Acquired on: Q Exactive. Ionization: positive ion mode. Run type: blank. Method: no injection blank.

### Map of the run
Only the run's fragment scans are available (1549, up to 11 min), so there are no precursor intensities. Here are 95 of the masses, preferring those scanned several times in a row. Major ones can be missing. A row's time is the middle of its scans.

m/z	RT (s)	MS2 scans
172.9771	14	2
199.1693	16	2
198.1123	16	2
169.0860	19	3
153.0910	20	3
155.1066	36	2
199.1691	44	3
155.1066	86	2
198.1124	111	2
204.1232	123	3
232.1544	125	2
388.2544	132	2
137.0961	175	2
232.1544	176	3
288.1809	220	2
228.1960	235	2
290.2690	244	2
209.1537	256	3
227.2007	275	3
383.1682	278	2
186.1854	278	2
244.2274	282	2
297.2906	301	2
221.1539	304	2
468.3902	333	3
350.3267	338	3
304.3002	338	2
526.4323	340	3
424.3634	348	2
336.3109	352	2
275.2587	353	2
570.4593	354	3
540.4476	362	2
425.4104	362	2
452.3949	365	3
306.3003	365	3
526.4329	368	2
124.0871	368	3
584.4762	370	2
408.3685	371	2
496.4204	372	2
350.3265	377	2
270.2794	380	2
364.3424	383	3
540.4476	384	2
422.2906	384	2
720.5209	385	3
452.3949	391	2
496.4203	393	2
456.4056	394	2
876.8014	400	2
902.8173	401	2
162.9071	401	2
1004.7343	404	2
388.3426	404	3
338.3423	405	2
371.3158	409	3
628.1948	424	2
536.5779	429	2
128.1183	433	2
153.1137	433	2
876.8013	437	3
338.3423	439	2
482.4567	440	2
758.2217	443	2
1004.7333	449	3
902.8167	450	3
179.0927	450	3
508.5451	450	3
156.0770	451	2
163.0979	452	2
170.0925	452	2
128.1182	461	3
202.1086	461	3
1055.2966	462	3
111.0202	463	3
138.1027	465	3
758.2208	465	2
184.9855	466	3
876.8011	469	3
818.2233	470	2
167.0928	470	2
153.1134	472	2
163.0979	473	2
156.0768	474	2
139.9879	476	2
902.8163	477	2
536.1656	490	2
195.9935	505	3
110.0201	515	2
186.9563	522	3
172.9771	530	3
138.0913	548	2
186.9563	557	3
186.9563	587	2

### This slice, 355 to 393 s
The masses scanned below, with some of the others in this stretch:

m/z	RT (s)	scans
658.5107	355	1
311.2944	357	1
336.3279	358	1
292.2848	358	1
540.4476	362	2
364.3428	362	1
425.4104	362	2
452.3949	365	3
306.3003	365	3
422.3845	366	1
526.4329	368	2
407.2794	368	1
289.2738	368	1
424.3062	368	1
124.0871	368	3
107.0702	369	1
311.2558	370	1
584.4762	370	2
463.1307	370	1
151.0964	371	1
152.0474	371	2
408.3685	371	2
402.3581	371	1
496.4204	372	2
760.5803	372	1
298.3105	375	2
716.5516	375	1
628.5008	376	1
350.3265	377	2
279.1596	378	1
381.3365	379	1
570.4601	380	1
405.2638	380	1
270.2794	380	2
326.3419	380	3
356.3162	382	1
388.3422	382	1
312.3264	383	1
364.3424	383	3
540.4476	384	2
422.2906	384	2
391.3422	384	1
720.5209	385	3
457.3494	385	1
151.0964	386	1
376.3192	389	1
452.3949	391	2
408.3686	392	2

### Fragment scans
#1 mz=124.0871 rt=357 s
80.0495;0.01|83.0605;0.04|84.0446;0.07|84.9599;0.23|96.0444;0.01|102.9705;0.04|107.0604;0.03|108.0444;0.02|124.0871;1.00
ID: Best ion formula, uncertain: C6H10N3+. The call may need more than this one scan.

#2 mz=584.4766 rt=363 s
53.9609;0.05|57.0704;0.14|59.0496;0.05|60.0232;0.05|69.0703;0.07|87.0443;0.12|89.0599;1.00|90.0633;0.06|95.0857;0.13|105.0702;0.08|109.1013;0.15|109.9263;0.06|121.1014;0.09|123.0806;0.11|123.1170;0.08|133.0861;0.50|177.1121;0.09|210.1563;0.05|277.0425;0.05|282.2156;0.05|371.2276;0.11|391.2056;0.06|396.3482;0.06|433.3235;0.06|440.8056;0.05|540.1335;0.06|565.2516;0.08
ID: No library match. No confident formula. Fragments with one fitting formula: 133.0861 C6H13O3+, 123.1170 C9H15+, 123.0806 C8H11O+, 121.1014 C9H13+, 109.1013 C8H13+, 105.0702 C8H9+, 95.0857 C7H11+, 89.0599 C4H9O2+, 87.0443 C4H7O2+, 69.0703 C5H9+, 59.0496 C3H7O+, 57.0704 C4H9+.

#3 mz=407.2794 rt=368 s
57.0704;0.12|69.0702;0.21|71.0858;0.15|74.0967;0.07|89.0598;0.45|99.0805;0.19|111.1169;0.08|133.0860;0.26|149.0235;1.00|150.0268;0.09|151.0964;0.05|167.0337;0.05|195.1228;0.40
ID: Ion formula C24H39O5+; adduct and structure open. Estimated probability 0.99.
Peak formulas, by exact mass: 195.1228 C8H19O5+; 167.0337 C8H7O4+; 151.0964 C6H15O4+; 149.0235 C8H5O3+; 111.1169 C8H15+; 99.0805 C6H11O+; 71.0858 C5H11+; 69.0702 C5H9+; 57.0704 C4H9+

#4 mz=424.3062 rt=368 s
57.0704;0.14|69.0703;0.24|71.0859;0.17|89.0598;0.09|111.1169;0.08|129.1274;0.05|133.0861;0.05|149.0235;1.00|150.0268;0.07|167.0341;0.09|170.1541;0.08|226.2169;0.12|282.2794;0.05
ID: C24H42NO5+; most likely C24H38O5 as [M+NH4]+. No structure assigned. Estimated probability 0.96. Likely class: Benzene and substituted derivatives.
Peak formulas, by exact mass: 282.2794 C18H36NO+; 226.2169 C14H28NO+; 170.1541 C10H20NO+; 167.0341 C8H7O4+; 149.0235 C8H5O3+; 129.1274 C8H17O+; 111.1169 C8H15+; 71.0859 C5H11+; 69.0703 C5H9+; 57.0704 C4H9+

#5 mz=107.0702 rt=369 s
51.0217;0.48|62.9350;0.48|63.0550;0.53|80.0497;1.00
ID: Best ion formula, uncertain: C4H11O3+. Much of the strong signal is not assigned to this ion.

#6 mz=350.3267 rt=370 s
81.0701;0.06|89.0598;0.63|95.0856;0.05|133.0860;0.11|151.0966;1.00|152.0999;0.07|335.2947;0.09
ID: C19H44NO4+; most likely C19H40O4 as [M+NH4]+. No structure assigned. Estimated probability 0.94. Likely class: Organooxygen compounds.
Peak formulas, by exact mass: 151.0966 C6H15O4+; 95.0856 C7H11+; 81.0701 C6H9+
Structure candidates for C19H40O4 [M+NH4]+, most likely first: 2-[2-(2-tridecoxyethoxy)ethoxy]ethanol, CCCCCCCCCCCCCOCCOCCOCCO: 0.50; 2-[2-(2-tridecan-2-yloxyethoxy)ethoxy]ethanol, CCCCCCCCCCCC(C)OCCOCCOCCO: 0.09; not listed: 0.41

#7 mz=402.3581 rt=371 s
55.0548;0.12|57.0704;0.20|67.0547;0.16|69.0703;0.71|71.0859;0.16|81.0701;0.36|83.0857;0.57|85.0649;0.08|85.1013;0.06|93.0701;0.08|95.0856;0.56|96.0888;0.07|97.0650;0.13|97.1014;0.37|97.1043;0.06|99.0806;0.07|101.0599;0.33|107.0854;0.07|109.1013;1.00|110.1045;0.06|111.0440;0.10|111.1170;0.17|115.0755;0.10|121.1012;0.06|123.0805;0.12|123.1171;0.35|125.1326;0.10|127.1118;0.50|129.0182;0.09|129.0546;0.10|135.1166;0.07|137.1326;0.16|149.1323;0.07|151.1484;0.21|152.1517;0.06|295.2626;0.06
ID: C23H48NO4+; most likely C23H44O4 as [M+NH4]+. No structure assigned. Estimated probability 0.84.
Peak formulas, by exact mass: 151.1484 C11H19+; 149.1323 C11H17+; 137.1326 C10H17+; 135.1166 C10H15+; 129.0546 C6H9O3+; 127.1118 C8H15O+; 125.1326 C9H17+; 123.1171 C9H15+; 123.0805 C8H11O+; 121.1012 C9H13+; 115.0755 C6H11O2+; 111.1170 C8H15+; 111.0440 C6H7O2+; 109.1013 C8H13+; 107.0854 C8H11+; 101.0599 C5H9O2+; 99.0806 C6H11O+; 97.1014 C7H13+; 97.0650 C6H9O+; 95.0856 C7H11+; 93.0701 C7H9+; 85.1013 C6H13+; 85.0649 C5H9O+; 83.0857 C6H11+; 81.0701 C6H9+; 71.0859 C5H11+; 69.0703 C5H9+; 67.0547 C5H7+; 57.0704 C4H9+; 55.0548 C4H7+

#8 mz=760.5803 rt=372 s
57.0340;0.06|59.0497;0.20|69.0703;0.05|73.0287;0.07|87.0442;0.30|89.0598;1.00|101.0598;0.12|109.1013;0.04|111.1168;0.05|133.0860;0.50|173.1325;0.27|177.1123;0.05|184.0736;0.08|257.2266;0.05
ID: Tentatively CCCCCCCCCCCCCCOCCOCCOCCOCCOCCOCCOCCOCCOCCOCCOCCOCCO or a related isomer (C38H78O13, [M+NH4]+). Estimated probability 0.59. Likely class: Organooxygen compounds.
Peak formulas, by exact mass: 257.2266 C19H29+; 177.1123 C8H17O4+; 173.1325 C13H17+; 133.0860 C6H13O3+; 111.1168 C8H15+; 109.1013 C8H13+; 101.0598 C5H9O2+; 89.0598 C4H9O2+; 87.0442 C4H7O2+; 73.0287 C3H5O2+; 69.0703 C5H9+; 59.0497 C3H7O+; 57.0340 C3H5O+

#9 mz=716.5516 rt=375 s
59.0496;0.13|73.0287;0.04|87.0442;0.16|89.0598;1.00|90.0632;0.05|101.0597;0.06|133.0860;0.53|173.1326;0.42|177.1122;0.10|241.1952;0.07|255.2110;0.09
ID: C36H78NO12+; most likely C36H74O12 as [M+NH4]+. No structure assigned. Estimated probability 0.75.
Peak formulas, by exact mass: 255.2110 C19H27+; 241.1952 C18H25+; 177.1122 C8H17O4+; 173.1326 C13H17+; 133.0860 C6H13O3+; 101.0597 C5H9O2+; 89.0598 C4H9O2+; 87.0442 C4H7O2+; 73.0287 C3H5O2+; 59.0496 C3H7O+

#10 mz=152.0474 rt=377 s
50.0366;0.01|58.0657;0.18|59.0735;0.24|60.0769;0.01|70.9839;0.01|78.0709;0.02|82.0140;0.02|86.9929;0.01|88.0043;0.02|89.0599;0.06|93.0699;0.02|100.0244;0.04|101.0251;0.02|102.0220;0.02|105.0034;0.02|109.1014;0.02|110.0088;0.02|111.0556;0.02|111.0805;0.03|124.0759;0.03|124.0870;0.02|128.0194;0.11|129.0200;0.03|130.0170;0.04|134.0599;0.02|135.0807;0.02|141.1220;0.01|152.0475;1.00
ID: C6H11KNO+; most likely C6H11NO as [M+K]+. No structure assigned. This ion alone may not settle the call. Estimated probability 0.76.
Peak formulas, by exact mass: 152.0475 precursor; 58.0657 C3H8N+

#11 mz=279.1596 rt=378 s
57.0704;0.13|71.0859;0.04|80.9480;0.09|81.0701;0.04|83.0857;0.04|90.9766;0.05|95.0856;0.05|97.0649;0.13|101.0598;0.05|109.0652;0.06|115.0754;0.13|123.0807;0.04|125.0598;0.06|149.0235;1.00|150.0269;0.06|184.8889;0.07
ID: Tentatively Dibutyl phthalate, CCCCOC(=O)c1ccccc1C(=O)OCCCC or a related isomer (C16H22O4, [M+H]+). Estimated probability 0.50. Likely class: Benzene and substituted derivatives.
Peak formulas, by exact mass: 149.0235 C8H5O3+; 125.0598 C7H9O2+; 123.0807 C8H11O+; 115.0754 C6H11O2+; 109.0652 C7H9O+; 101.0598 C5H9O2+; 97.0649 C6H9O+; 95.0856 C7H11+; 83.0857 C6H11+; 81.0701 C6H9+; 71.0859 C5H11+; 57.0704 C4H9+

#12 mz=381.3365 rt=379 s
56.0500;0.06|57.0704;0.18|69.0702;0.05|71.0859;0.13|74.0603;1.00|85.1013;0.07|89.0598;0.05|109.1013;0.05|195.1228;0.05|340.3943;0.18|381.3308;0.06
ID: Best ion formula, uncertain: C24H45O3+. The call may need more than this one scan. Much of the strong signal is not assigned to this ion.

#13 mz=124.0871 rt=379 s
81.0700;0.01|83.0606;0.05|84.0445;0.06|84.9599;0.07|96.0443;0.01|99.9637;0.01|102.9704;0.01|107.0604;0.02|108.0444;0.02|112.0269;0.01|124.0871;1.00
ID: Best ion formula, uncertain: C6H10N3+. This scan alone may not settle the call.

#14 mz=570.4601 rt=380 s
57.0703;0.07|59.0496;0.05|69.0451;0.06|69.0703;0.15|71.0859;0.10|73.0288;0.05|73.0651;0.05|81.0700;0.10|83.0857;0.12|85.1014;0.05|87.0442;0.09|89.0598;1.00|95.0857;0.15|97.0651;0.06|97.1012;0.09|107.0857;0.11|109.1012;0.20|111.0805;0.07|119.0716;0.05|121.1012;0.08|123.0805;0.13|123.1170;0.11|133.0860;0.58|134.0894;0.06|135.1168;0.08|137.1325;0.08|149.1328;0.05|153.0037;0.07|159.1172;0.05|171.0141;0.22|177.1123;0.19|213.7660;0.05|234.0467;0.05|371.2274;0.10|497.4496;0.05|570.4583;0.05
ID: C29H64NO9+; most likely C29H60O9 as [M+NH4]+. No structure assigned. This scan alone may not settle the call. Estimated probability 0.75.
Peak formulas, by exact mass: 570.4583 precursor; 371.2274 C16H35O9+; 177.1123 C8H17O4+; 159.1172 C12H15+; 149.1328 C11H17+; 137.1325 C10H17+; 135.1168 C10H15+; 133.0860 C6H13O3+; 123.1170 C9H15+; 123.0805 C8H11O+; 121.1012 C9H13+; 111.0805 C7H11O+; 109.1012 C8H13+; 107.0857 C8H11+; 97.1012 C7H13+; 97.0651 C6H9O+; 95.0857 C7H11+; 89.0598 C4H9O2+; 87.0442 C4H7O2+; 85.1014 C6H13+; 83.0857 C6H11+; 81.0700 C6H9+; 73.0651 C4H9O+; 73.0288 C3H5O2+; 71.0859 C5H11+; 69.0703 C5H9+; 59.0496 C3H7O+; 57.0703 C4H9+
Structure candidates for C29H60O9 [M+NH4]+, most likely first: CCCCCCCCCCCC(C)OCCOCCOCCOCCOCCOCCOCCOCCO: 0.19; CCCCCCCCCCCCCOCCOCCOCCOCCOCCOCCOCCOCCO: 0.10; CCCCCCCCCCC(CC)OCCOCCOCCOCCOCCOCCOCCOCCO (in silico): 0.03; not listed: 0.68

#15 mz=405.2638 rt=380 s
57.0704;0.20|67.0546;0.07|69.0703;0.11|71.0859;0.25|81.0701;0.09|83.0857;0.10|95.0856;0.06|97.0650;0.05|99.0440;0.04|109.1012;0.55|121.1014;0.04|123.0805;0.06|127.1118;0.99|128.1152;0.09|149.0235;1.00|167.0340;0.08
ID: C24H37O5+; most likely C24H36O5 as [M+H]+. No structure assigned. Estimated probability 0.95. Likely class: Benzene and substituted derivatives.
Peak formulas, by exact mass: 167.0340 C8H7O4+; 149.0235 C8H5O3+; 127.1118 C8H15O+; 123.0805 C8H11O+; 121.1014 C9H13+; 109.1012 C8H13+; 99.0440 C5H7O2+; 97.0650 C6H9O+; 95.0856 C7H11+; 83.0857 C6H11+; 81.0701 C6H9+; 71.0859 C5H11+; 69.0703 C5H9+; 67.0546 C5H7+; 57.0704 C4H9+

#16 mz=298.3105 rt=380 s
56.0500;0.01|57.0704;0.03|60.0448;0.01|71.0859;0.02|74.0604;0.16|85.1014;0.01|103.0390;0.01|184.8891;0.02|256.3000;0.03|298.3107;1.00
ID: C19H40NO+; most likely C19H39NO as [M+H]+. No structure assigned. Estimated probability 0.96.
Peak formulas, by exact mass: 298.3107 precursor; 256.3000 C17H38N+; 85.1014 C6H13+; 74.0604 C3H8NO+; 71.0859 C5H11+; 60.0448 C2H6NO+; 57.0704 C4H9+; 56.0500 C3H6N+
Structure candidates for C19H39NO [M+H]+, most likely first: N-hexadecyl-N-methylacetamide, CCCCCCCCCCCCCCCCN(C)C(C)=O: 0.18; not listed: 0.82

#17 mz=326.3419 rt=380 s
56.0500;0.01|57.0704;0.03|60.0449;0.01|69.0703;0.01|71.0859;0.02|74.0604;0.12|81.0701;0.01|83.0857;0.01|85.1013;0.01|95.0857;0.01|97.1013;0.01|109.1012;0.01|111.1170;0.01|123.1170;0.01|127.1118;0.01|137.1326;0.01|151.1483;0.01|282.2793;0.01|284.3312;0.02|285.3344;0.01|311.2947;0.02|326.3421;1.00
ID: C21H44NO+; most likely C21H43NO as [M+H]+. No structure assigned. Estimated probability 0.90. Likely class: Carboxylic acids and derivatives.
Peak formulas, by exact mass: 326.3421 precursor; 284.3312 C19H42N+; 282.2793 C18H36NO+; 151.1483 C11H19+; 137.1326 C10H17+; 127.1118 C8H15O+; 123.1170 C9H15+; 111.1170 C8H15+; 109.1012 C8H13+; 97.1013 C7H13+; 95.0857 C7H11+; 85.1013 C6H13+; 83.0857 C6H11+; 81.0701 C6H9+; 74.0604 C3H8NO+; 71.0859 C5H11+; 69.0703 C5H9+; 60.0449 C2H6NO+; 57.0704 C4H9+; 56.0500 C3H6N+
Structure candidates for C21H43NO [M+H]+, most likely first: N-methyl-N-octadecylacetamide, CCCCCCCCCCCCCCCCCCN(C)C(C)=O: 0.29; not listed: 0.71

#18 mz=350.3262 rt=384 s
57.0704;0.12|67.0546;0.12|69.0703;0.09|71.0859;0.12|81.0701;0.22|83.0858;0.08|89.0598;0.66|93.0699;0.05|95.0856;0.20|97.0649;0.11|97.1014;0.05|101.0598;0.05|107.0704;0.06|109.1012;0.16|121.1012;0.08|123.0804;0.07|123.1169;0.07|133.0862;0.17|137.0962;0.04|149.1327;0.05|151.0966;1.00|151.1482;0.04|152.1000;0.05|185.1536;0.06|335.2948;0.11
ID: Tentatively 2-[2-(2-tridecoxyethoxy)ethoxy]ethanol, CCCCCCCCCCCCCOCCOCCOCCO or a related isomer (C19H40O4, [M+NH4]+). Estimated probability 0.51.
Peak formulas, by exact mass: 185.1536 C11H21O2+; 151.1482 C11H19+; 151.0966 C6H15O4+; 149.1327 C11H17+; 137.0962 C9H13O+; 123.1169 C9H15+; 123.0804 C8H11O+; 121.1012 C9H13+; 109.1012 C8H13+; 107.0704 C4H11O3+; 101.0598 C5H9O2+; 97.1014 C7H13+; 97.0649 C6H9O+; 95.0856 C7H11+; 93.0699 C7H9+; 83.0858 C6H11+; 81.0701 C6H9+; 71.0859 C5H11+; 69.0703 C5H9+; 67.0546 C5H7+; 57.0704 C4H9+
Structure candidates for C19H40O4 [M+NH4]+, most likely first: 2-[2-(2-tridecoxyethoxy)ethoxy]ethanol, CCCCCCCCCCCCCOCCOCCOCCO: 0.38; 2-[2-(2-tridecan-2-yloxyethoxy)ethoxy]ethanol, CCCCCCCCCCCC(C)OCCOCCOCCO: 0.05; 2-[2-[2-(11-methyldodecoxy)ethoxy]ethoxy]ethanol, CC(C)CCCCCCCCCCOCCOCCOCCO: 0.04; not listed: 0.53

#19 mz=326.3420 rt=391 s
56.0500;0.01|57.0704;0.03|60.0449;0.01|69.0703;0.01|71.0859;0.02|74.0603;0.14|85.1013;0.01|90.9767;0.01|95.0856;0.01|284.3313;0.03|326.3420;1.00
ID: C21H44NO+; most likely C21H43NO as [M+H]+. No structure assigned. Estimated probability 0.93.
Peak formulas, by exact mass: 326.3420 precursor; 284.3313 C19H42N+; 95.0856 C7H11+; 85.1013 C6H13+; 74.0603 C3H8NO+; 71.0859 C5H11+; 69.0703 C5H9+; 60.0449 C2H6NO+; 57.0704 C4H9+; 56.0500 C3H6N+
Structure candidates for C21H43NO [M+H]+, most likely first: N-methyl-N-octadecylacetamide, CCCCCCCCCCCCCCCCCCN(C)C(C)=O: 0.29; not listed: 0.71

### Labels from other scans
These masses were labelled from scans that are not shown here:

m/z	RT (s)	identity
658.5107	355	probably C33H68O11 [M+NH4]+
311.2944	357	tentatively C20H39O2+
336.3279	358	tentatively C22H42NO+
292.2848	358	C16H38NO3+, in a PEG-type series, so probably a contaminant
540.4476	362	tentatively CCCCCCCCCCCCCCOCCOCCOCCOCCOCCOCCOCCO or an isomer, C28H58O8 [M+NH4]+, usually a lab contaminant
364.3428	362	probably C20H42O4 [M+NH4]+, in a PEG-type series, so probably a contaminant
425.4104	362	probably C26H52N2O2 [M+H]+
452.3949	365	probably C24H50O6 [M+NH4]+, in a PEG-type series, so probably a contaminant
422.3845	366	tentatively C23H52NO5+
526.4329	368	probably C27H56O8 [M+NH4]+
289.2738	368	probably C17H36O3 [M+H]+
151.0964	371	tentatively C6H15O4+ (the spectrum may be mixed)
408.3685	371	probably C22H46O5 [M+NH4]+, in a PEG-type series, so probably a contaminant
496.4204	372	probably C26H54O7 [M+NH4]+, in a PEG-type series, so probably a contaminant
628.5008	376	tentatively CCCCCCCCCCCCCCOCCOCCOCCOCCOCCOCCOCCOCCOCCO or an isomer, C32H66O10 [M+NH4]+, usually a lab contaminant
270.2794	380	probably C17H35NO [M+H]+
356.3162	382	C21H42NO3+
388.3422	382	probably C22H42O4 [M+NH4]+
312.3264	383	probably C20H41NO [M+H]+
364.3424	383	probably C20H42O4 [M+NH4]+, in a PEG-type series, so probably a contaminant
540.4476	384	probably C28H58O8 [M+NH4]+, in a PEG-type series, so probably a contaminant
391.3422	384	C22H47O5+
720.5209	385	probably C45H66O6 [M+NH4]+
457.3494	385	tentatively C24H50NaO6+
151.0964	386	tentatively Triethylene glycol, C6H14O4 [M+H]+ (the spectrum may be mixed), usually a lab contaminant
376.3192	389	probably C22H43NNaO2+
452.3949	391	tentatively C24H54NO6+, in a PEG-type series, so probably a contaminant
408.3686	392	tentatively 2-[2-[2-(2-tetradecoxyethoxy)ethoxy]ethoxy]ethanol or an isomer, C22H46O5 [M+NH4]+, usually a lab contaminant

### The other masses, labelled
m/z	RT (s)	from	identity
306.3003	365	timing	probably [M+NH4]+ of the molecule that gives 289.2738 (C17H36O3)
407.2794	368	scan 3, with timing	probably [M+H]+ of the molecule that gives 424.3062 (C24H38O5)
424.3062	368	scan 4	probably C24H38O5 [M+NH4]+
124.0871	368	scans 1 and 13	tentatively C6H10N3+
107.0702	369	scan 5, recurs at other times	tentatively C4H11O3+ (the spectrum may be mixed) (perhaps background, or a peak's tail)
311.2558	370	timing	probably [M+Na]+ of the molecule that gives 289.2738 (C17H36O3)
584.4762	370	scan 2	no label
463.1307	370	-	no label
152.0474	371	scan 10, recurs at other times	probably C6H11NO [M+K]+ (perhaps background, or a peak's tail)
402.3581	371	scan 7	probably C23H44O4 [M+NH4]+
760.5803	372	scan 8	tentatively CCCCCCCCCCCCCCOCCOCCOCCOCCOCCOCCOCCOCCOCCOCCOCCOCCO or an isomer, C38H78O13 [M+NH4]+, usually a lab contaminant
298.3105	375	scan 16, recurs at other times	probably C19H39NO [M+H]+ (perhaps background, or a peak's tail)
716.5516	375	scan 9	probably C36H74O12 [M+NH4]+
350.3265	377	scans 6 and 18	tentatively 2-[2-(2-tridecoxyethoxy)ethoxy]ethanol or an isomer, C19H40O4 [M+NH4]+, usually a lab contaminant
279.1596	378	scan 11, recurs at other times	tentatively Dibutyl phthalate or an isomer, C16H22O4 [M+H]+, usually a lab contaminant (perhaps background, or a peak's tail)
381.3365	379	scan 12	tentatively C24H45O3+ (the spectrum may be mixed)
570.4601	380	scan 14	probably C29H60O9 [M+NH4]+
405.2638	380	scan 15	probably C24H36O5 [M+H]+
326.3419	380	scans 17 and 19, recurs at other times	probably C21H43NO [M+H]+ (perhaps background, or a peak's tail)
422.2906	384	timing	probably [M+NH4]+ of the molecule that gives 405.2638 (C24H36O5)

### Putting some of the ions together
- At 368 s, 3 masses probably come from one molecule, C17H36O3: 289.2738 [M+H]+, 311.2558 [M+Na]+ and 306.3003 [M+NH4]+.
- At 368 s, 2 masses probably come from one molecule, C24H38O5: 424.3062 [M+NH4]+ and 407.2794 [M+H]+.
- At 380 s, 2 masses probably come from one molecule, C24H36O5: 405.2638 [M+H]+ and 422.2906 [M+NH4]+.